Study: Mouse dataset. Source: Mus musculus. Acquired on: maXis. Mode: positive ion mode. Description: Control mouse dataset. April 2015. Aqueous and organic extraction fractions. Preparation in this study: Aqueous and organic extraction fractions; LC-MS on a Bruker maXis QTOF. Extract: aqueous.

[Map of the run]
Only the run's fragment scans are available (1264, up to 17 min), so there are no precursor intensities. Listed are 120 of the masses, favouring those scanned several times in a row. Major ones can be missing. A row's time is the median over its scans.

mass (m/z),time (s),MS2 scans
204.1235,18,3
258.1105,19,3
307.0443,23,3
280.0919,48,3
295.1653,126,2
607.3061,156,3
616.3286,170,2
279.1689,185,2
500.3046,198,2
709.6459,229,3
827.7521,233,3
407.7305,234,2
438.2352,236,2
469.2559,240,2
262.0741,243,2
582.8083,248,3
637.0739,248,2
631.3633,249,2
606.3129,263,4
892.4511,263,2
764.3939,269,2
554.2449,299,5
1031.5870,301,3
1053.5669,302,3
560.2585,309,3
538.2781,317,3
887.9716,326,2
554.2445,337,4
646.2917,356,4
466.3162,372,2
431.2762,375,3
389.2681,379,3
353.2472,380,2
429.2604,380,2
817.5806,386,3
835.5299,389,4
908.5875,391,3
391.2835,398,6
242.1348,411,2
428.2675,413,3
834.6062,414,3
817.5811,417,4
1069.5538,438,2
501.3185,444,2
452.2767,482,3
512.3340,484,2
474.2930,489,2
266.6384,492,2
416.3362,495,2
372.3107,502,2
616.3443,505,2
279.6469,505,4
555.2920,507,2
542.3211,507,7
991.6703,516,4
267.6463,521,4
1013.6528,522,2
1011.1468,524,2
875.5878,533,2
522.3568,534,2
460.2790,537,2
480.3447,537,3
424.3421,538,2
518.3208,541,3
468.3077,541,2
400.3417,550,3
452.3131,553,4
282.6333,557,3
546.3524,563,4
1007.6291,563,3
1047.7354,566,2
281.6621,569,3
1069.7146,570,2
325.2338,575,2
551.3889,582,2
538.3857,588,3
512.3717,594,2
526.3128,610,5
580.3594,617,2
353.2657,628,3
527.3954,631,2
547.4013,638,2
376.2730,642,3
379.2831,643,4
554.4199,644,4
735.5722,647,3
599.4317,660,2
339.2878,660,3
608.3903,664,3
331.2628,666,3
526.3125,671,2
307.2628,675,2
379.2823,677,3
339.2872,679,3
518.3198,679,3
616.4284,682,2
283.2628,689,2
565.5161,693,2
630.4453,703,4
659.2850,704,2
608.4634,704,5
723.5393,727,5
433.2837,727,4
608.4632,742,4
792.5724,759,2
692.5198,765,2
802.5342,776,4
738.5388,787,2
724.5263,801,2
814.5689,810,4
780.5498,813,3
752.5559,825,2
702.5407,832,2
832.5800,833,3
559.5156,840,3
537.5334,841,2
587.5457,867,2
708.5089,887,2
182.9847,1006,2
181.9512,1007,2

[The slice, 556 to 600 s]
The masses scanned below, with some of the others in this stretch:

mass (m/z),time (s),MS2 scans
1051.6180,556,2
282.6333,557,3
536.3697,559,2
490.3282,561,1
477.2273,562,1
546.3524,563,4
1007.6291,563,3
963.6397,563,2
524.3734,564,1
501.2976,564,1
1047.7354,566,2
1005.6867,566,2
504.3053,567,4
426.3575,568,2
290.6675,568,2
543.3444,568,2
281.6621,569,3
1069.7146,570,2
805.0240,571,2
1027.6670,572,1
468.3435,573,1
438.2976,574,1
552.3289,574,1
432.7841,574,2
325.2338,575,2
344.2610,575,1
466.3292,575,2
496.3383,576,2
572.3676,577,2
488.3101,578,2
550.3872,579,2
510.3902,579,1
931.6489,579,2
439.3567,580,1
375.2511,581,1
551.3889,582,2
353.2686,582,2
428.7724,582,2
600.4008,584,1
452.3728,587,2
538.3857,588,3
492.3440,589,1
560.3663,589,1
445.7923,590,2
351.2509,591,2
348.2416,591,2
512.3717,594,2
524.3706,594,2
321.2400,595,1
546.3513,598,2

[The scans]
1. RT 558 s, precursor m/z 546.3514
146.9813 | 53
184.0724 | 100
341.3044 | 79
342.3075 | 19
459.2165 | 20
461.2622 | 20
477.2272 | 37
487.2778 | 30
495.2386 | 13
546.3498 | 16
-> Ion formula C26H54NNaO7P+; adduct and structure open. Confidence 1.00. Likely class: Glycerophospholipids.
Peak formulas, by exact mass: 146.9813 = C2H5NaO4P+; 341.3044 = C21H41O3+; 461.2622 = C21H43NaO7P+; 487.2778 = C23H45NaO7P+; 546.3498 = C26H54NNaO7P+ precursor

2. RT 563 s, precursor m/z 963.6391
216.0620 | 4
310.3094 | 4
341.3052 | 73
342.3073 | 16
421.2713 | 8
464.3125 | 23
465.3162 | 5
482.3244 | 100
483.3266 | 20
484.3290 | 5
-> Ion formula C46H97N2O14P2+; adduct and structure open. Confidence 0.95. Likely class: Glycerophospholipids.
Peak formulas, by exact mass: 216.0620 = C5H15NO6P+

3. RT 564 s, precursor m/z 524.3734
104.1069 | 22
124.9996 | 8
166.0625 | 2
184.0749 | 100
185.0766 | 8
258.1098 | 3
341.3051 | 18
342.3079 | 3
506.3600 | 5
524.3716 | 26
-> Lipid LPC 18:0 (C26H54NO7P, [M+H]+), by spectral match. The spectrum gives chain length, not branching or attachment site. Compound class: lysophosphatidylcholine.
Peak formulas, by exact mass: 104.1069 = C5H14NO+; 124.9996 = C2H6O4P+; 166.0625 = C5H13NO3P+; 184.0749 = C12H10NO+; 341.3051 = C21H41O3+; 506.3600 = C26H53NO6P+; 524.3716 = C26H55NO7P+ precursor

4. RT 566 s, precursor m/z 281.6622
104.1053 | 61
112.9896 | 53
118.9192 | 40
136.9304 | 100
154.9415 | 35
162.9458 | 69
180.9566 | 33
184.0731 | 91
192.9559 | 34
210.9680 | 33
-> Likely inorganic or metal-containing ion. A better scan would help confirm this. Confidence 0.78.

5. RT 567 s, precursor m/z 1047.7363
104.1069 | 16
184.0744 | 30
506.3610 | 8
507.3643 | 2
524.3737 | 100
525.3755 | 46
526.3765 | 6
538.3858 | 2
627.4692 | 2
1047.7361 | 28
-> Elutes with scan 3, and the two masses fit one molecule, C26H54NO7P, as [M+H]+ there and [2M+H]+ here. That would make the ion C52H109N2O14P2+.

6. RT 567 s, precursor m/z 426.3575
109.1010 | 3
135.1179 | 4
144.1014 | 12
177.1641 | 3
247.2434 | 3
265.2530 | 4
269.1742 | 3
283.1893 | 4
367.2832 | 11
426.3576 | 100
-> Ion formula C25H48NO4+; adduct and structure open. Confidence 1.00. Likely class: Fatty Acyls.
Peak formulas, by exact mass: 109.1010 = C8H13+; 144.1014 = C7H14NO2+; 177.1641 = C13H21+; 265.2530 = C18H33O+; 269.1742 = C15H25O4+; 283.1893 = C16H27O4+; 367.2832 = C22H39O4+; 426.3576 = C25H48NO4+ precursor

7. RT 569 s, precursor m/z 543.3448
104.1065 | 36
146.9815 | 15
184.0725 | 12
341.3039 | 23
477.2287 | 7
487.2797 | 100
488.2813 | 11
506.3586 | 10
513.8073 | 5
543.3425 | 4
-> Losses from the precursor: C4H8 to 487.2797. Fragments with one fitting formula: 104.1065 C5H14NO+. Possible markers: 104.1065 (choline).

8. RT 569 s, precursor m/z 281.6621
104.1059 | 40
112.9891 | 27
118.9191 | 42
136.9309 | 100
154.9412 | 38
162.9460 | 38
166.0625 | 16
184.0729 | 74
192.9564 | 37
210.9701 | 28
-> Likely inorganic or metal-containing ion. A better scan would help confirm this. Confidence 0.78.

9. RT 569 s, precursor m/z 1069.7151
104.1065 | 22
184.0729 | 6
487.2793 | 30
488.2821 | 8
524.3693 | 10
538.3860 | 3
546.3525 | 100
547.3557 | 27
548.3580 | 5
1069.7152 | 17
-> Ion formula C52H108N2NaO14P2+; adduct and structure open. Much of the strong signal is not assigned to this ion.

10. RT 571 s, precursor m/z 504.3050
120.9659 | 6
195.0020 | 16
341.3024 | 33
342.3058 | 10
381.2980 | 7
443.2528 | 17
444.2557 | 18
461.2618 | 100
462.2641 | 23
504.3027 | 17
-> [M+Na]+ of C23H48NO7P. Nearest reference: LPE 18:0; the fit is partial. Class: lysophosphatidylethanolamine.
Peak formulas, by exact mass: 195.0020 = C3H9NaO6P+; 341.3024 = C21H41O3+; 381.2980 = C21H42NaO4+; 443.2528 = C21H41NaO6P+; 461.2618 = C21H43NaO7P+; 504.3027 = C23H48NNaO7P+ precursor

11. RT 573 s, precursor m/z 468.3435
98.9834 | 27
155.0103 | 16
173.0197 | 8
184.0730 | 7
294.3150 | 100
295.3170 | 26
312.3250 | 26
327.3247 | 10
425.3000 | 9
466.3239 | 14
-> Ion formula C23H51NO6P+; adduct and structure open. Confidence 0.99. Likely class: Glycerophospholipids.
Peak formulas, by exact mass: 98.9834 = H4O4P+; 155.0103 = C3H8O5P+; 173.0197 = C3H10O6P+; 184.0730 = C5H15NO4P+; 294.3150 = C20H40N+; 312.3250 = C20H42NO+; 327.3247 = C21H43O2+; 425.3000 = C21H46O6P+

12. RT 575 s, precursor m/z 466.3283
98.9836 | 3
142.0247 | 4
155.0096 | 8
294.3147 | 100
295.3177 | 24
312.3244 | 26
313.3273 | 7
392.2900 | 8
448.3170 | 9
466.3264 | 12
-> Ion formula C23H49NO6P+; adduct and structure open. Confidence 1.00. Likely class: Glycerophospholipids.
Peak formulas, by exact mass: 155.0096 = C3H8O5P+; 294.3147 = C20H40N+; 312.3244 = C20H42NO+; 392.2900 = C20H43NO4P+; 448.3170 = C23H47NO5P+; 466.3264 = C23H49NO6P+ precursor

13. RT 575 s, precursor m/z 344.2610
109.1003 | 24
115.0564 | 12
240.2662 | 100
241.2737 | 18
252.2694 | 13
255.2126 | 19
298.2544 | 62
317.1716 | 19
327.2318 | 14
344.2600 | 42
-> Losses from the precursor: NH3 to 327.2318, CH2O2 to 298.2544. Ranked ion formulas (unconfirmed): C22H34NO2+, score 0.41; C19H38NO2S+, score 0.31.

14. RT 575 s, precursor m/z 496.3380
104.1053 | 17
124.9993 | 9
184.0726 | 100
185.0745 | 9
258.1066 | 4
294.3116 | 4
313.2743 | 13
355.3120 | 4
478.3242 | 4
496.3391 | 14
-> Lipid: LPC 16:0 (C24H50NO7P, [M+H]+).
Peak formulas, by exact mass: 104.1053 = C5H14NO+; 124.9993 = C2H6O4P+; 184.0726 = C5H15NO4P+; 294.3116 = C20H40N+; 313.2743 = C19H37O3+; 478.3242 = C24H49NO6P+; 496.3391 = C24H51NO7P+ precursor

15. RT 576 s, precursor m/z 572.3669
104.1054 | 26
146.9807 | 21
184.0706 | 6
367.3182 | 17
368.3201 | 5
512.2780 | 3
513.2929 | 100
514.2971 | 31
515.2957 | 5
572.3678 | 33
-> C28H56NNaO7P+; most likely C28H56NO7P as [M+Na]+. No structure assigned. Confidence 0.97. Likely class: Glycerophospholipids.
Peak formulas, by exact mass: 104.1054 = C5H14NO+; 146.9807 = C2H5NaO4P+; 513.2929 = C25H47NaO7P+; 572.3678 = C28H56NNaO7P+ precursor

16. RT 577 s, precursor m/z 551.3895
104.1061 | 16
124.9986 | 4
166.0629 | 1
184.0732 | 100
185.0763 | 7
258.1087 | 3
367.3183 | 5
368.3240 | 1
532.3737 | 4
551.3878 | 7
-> A weak lead: LPC 20:1, C28H56NO7P, [M+H]+. What was isolated is the M+1 isotope of that ion. Confidence 0.69.

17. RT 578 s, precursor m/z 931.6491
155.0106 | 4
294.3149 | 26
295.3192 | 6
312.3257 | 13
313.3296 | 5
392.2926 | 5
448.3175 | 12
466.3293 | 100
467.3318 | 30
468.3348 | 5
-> Best ion formula, uncertain: C46H97N2O12P2+. Confidence 0.80.
Peak formulas, by exact mass: 294.3149 = C20H40N+; 312.3257 = C20H42NO+

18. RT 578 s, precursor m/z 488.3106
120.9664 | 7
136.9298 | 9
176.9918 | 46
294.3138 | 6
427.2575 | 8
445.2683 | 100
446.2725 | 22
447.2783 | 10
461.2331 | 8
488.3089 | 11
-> A weak lead: LPE O-18:1, C23H48NO6P, [M+Na]+. Confidence 0.68.
Peak formulas, by exact mass: 176.9918 = C3H7NaO5P+; 294.3138 = C20H40N+; 427.2575 = C21H41NaO5P+; 445.2683 = C21H43NaO6P+; 488.3089 = C23H48NNaO6P+ precursor

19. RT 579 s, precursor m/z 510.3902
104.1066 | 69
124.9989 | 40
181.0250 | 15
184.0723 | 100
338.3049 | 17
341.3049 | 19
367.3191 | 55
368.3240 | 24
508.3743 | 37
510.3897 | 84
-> C26H57NO6P+; most likely C26H56NO6P as [M+H]+. No structure assigned. Confidence 0.98. Likely class: Glycerophospholipids.
Peak formulas, by exact mass: 104.1066 = C5H14NO+; 124.9989 = C2H6O4P+; 181.0250 = C5H10O5P+; 184.0723 = C5H15NO4P+; 341.3049 = C21H41O3+; 367.3191 = C23H43O3+; 510.3897 = C26H57NO6P+ precursor

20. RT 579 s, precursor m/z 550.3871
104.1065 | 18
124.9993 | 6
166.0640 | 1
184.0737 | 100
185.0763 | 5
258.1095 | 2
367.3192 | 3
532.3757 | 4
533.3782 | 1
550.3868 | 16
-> Comes out with scan 15, and together they fit one molecule, C28H56NO7P, as [M+Na]+ there and [M+H]+ here. LPC 20:1, C28H56NO7P, [M+H]+; lysophosphatidylcholine by its class-specific fragments. The chain is known only by its carbons and double bonds.
Peak formulas, by exact mass: 104.1065 = C5H14NO+; 124.9993 = C2H6O4P+; 532.3757 = C28H55NO6P+; 550.3868 = C28H57NO7P+ precursor

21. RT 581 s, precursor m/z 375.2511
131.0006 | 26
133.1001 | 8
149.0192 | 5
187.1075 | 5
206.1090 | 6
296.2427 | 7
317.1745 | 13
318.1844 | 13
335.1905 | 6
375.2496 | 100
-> Ion formula C21H36NaO4+; adduct and structure open. Another ion of the same compound would help confirm this.

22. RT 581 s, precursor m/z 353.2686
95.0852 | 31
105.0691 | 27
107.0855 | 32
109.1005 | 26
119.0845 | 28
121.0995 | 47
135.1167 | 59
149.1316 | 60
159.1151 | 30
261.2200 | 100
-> Probably MG 18:3, C21H36O4, as [M+H]+. Confidence 0.82.
Peak formulas, by exact mass: 95.0852 = C7H11+; 105.0691 = C8H9+; 107.0855 = C8H11+; 109.1005 = C8H13+; 119.0845 = C9H11+; 121.0995 = C9H13+; 135.1167 = C10H15+; 149.1316 = C11H17+; 159.1151 = C12H15+; 261.2200 = C18H29O+

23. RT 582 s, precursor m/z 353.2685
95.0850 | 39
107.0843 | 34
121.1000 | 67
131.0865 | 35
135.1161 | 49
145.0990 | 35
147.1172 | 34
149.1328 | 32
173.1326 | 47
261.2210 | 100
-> A weak lead: MG 18:3, C21H36O4, [M+H]+. Confidence 0.50.
Peak formulas, by exact mass: 95.0850 = C7H11+; 107.0843 = C8H11+; 121.1000 = C9H13+; 131.0865 = C10H11+; 135.1161 = C10H15+; 147.1172 = C11H15+; 149.1328 = C11H17+; 173.1326 = C13H17+; 261.2210 = C18H29O+

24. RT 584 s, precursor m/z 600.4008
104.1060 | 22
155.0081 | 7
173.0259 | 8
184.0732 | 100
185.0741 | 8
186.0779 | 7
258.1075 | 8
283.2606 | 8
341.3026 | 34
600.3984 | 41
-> Lipid: LPC 24:4 (C32H58NO7P, [M+H]+).
Peak formulas, by exact mass: 104.1060 = C5H14NO+; 184.0732 = C5H15NO4P+; 258.1075 = C8H21NO6P+; 283.2606 = C18H35O2+; 341.3026 = C21H41O3+

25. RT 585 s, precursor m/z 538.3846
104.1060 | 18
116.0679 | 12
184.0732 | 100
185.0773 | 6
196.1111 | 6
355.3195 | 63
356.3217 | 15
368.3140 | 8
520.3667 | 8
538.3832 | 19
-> [M+H]+ of LPC 19:0, C27H56NO7P (rule-based lipid annotation).
Peak formulas, by exact mass: 104.1060 = C5H14NO+; 196.1111 = C14H14N+; 355.3195 = C22H43O3+; 368.3140 = C22H42NO3+; 538.3832 = C27H57NO7P+ precursor

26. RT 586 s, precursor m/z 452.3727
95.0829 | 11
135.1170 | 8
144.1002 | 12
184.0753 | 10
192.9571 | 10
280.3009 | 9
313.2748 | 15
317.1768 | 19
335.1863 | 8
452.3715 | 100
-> Fragments with one fitting formula: 135.1170 C10H15+.

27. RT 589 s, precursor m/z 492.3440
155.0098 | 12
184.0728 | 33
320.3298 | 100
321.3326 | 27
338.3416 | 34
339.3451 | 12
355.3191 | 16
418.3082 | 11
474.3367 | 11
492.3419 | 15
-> C25H51NO6P+; most likely C25H50NO6P as [M+H]+. No structure assigned. Confidence 0.90.
Peak formulas, by exact mass: 155.0098 = C3H8O5P+; 184.0728 = C5H15NO4P+; 320.3298 = C22H42N+; 338.3416 = C22H44NO+; 355.3191 = C22H43O3+; 418.3082 = C22H45NO4P+; 474.3367 = C25H49NO5P+; 492.3419 = C25H51NO6P+ precursor

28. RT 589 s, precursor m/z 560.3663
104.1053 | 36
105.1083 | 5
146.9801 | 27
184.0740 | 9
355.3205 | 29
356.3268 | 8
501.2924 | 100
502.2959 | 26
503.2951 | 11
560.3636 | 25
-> Comes out with scan 25, and the two masses fit one molecule, C27H56NO7P, as [M+H]+ there and [M+Na]+ here. A weak lead: LPC 19:0, C27H56NO7P, [M+Na]+. Confidence 0.54.
Peak formulas, by exact mass: 104.1053 = C5H14NO+; 146.9801 = C2H5NaO4P+; 355.3205 = C22H43O3+; 501.2924 = C24H47NaO7P+; 560.3636 = C27H56NNaO7P+ precursor

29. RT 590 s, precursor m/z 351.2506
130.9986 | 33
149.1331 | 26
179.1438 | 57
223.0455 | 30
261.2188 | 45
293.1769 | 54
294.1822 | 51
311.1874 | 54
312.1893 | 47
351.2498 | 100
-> Best ion formula, uncertain: C21H35O4+. A better scan would help confirm this.

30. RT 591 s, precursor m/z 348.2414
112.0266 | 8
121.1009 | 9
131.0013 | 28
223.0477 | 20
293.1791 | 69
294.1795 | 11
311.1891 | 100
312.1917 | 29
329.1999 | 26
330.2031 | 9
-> Fragments with one fitting formula: 121.1009 C9H13+.

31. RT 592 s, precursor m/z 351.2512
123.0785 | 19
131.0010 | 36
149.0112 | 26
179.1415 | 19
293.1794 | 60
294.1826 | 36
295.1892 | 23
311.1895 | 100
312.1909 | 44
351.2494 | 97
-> Best ion formula, uncertain: C21H35O4+. A better scan would help confirm this. Much of the strong signal is not assigned to this ion.

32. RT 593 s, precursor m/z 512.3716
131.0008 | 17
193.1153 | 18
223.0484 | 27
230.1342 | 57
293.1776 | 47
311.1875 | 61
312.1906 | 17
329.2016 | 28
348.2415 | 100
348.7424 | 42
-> Unknown.

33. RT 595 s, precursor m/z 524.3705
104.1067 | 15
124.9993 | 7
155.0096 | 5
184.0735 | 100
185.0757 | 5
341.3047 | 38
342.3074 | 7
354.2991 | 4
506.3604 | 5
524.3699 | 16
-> [M+H]+ of LPC 18:0, C26H54NO7P (rule-based lipid annotation).
Peak formulas, by exact mass: 104.1067 = C5H14NO+; 124.9993 = C2H6O4P+; 155.0096 = C3H8O5P+; 341.3047 = C21H41O3+; 506.3604 = C26H53NO6P+; 524.3699 = C26H55NO7P+ precursor

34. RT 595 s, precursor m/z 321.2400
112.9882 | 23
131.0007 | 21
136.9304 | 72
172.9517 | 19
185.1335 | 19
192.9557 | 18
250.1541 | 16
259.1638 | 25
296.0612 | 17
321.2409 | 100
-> Best ion formula, uncertain: C18H34NaO3+. Another ion of the same compound would help confirm this. Much of the strong signal is not assigned to this ion.

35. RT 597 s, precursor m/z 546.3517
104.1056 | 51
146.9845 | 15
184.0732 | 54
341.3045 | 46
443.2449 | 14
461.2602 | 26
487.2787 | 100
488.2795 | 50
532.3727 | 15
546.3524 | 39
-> Appears at about the same time as scan 33, and together they fit one molecule, C26H54NO7P, as [M+H]+ there and [M+Na]+ here. A weak lead: LPC 18:0, C26H54NO7P, [M+Na]+. Confidence 0.58.
Peak formulas, by exact mass: 104.1056 = C5H14NO+; 146.9845 = C4H4O4P+; 341.3045 = C21H41O3+; 461.2602 = C21H43NaO7P+; 487.2787 = C23H45NaO7P+; 546.3524 = C26H54NNaO7P+ precursor

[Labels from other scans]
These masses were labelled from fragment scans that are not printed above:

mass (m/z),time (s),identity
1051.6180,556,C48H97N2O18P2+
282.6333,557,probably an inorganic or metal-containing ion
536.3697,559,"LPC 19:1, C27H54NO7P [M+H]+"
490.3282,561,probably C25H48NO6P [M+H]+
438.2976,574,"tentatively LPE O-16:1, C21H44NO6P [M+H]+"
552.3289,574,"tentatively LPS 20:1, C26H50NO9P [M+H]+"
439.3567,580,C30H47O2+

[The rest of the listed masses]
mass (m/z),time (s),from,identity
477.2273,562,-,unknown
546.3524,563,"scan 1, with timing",probably [M+Na]+ of the molecule that gives 524.3734 (putatively LPC 18:0)
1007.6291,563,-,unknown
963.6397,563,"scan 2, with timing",probably [2M+H]+ of the molecule that gives 504.3053 (tentatively LPE 18:0 or an isomer)
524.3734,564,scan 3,"putatively LPC 18:0, C26H54NO7P [M+H]+"
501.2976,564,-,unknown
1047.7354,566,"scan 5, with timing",probably [2M+H]+ of the molecule that gives 524.3734 (putatively LPC 18:0)
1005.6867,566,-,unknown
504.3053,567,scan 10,"tentatively LPE 18:0 or an isomer, C23H48NO7P [M+Na]+"
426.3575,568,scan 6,C25H48NO4+
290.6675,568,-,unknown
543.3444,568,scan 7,unknown
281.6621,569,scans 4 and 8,probably an inorganic or metal-containing ion
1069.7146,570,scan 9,probably C52H108N2NaO14P2+ (the spectrum may be mixed)
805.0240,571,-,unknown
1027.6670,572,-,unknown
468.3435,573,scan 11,C23H51NO6P+
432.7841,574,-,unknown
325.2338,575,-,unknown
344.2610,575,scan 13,unknown
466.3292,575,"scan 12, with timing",probably [M+H]+ of the molecule that gives 488.3101 (tentatively LPE O-18:1)
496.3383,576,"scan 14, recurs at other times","LPC 16:0, C24H50NO7P [M+H]+ (perhaps background, or a peak's tail)"
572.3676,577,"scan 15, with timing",probably [M+Na]+ of the molecule that gives 550.3872 (LPC 20:1)
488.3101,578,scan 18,"tentatively LPE O-18:1, C23H48NO6P [M+Na]+"
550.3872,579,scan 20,"LPC 20:1, C28H56NO7P [M+H]+"
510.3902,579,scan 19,probably C26H56NO6P [M+H]+
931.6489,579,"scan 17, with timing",probably [2M+H]+ of the molecule that gives 488.3101 (tentatively LPE O-18:1)
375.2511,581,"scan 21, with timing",probably [M+Na]+ of the molecule that gives 353.2686 (likely MG 18:3)
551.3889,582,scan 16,perhaps an isotope peak of C28H57NO7P+
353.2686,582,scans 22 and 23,"likely MG 18:3, C21H36O4 [M+H]+"
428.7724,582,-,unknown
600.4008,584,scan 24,"LPC 24:4, C32H58NO7P [M+H]+"
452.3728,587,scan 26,unknown
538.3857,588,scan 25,"LPC 19:0, C27H56NO7P [M+H]+"
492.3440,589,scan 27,probably C25H50NO6P [M+H]+
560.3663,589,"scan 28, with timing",probably [M+Na]+ of the molecule that gives 538.3857 (LPC 19:0)
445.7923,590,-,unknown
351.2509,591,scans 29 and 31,tentatively C21H35O4+
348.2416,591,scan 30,unknown
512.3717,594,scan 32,unknown
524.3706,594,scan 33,"LPC 18:0, C26H54NO7P [M+H]+"
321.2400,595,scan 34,tentatively C18H34NaO3+ (the spectrum may be mixed)
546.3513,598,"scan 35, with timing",probably [M+Na]+ of the molecule that gives 524.3706 (LPC 18:0)

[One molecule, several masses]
- At 564 s, 3 masses probably come from one molecule, putatively LPC 18:0 (C26H54NO7P): 524.3734 [M+H]+, 546.3524 [M+Na]+ and 1047.7354 [2M+H]+.
- At 567 s, 2 masses probably come from one molecule, tentatively LPE 18:0 or an isomer (C23H48NO7P): 504.3053 [M+Na]+ and 963.6397 [2M+H]+.
- At 578 s, 3 masses probably come from one molecule, tentatively LPE O-18:1 (C23H48NO6P): 488.3101 [M+Na]+, 466.3292 [M+H]+ and 931.6489 [2M+H]+.
- At 579 s, 2 masses probably come from one molecule, LPC 20:1 (C28H56NO7P): 550.3872 [M+H]+ and 572.3676 [M+Na]+.
- At 582 s, 2 masses probably come from one molecule, likely MG 18:3 (C21H36O4): 353.2686 [M+H]+ and 375.2511 [M+Na]+.
- At 588 s, 2 masses probably come from one molecule, LPC 19:0 (C27H56NO7P): 538.3857 [M+H]+ and 560.3663 [M+Na]+.
- At 594 s, 2 masses probably come from one molecule, LPC 18:0 (C26H54NO7P): 524.3706 [M+H]+ and 546.3513 [M+Na]+.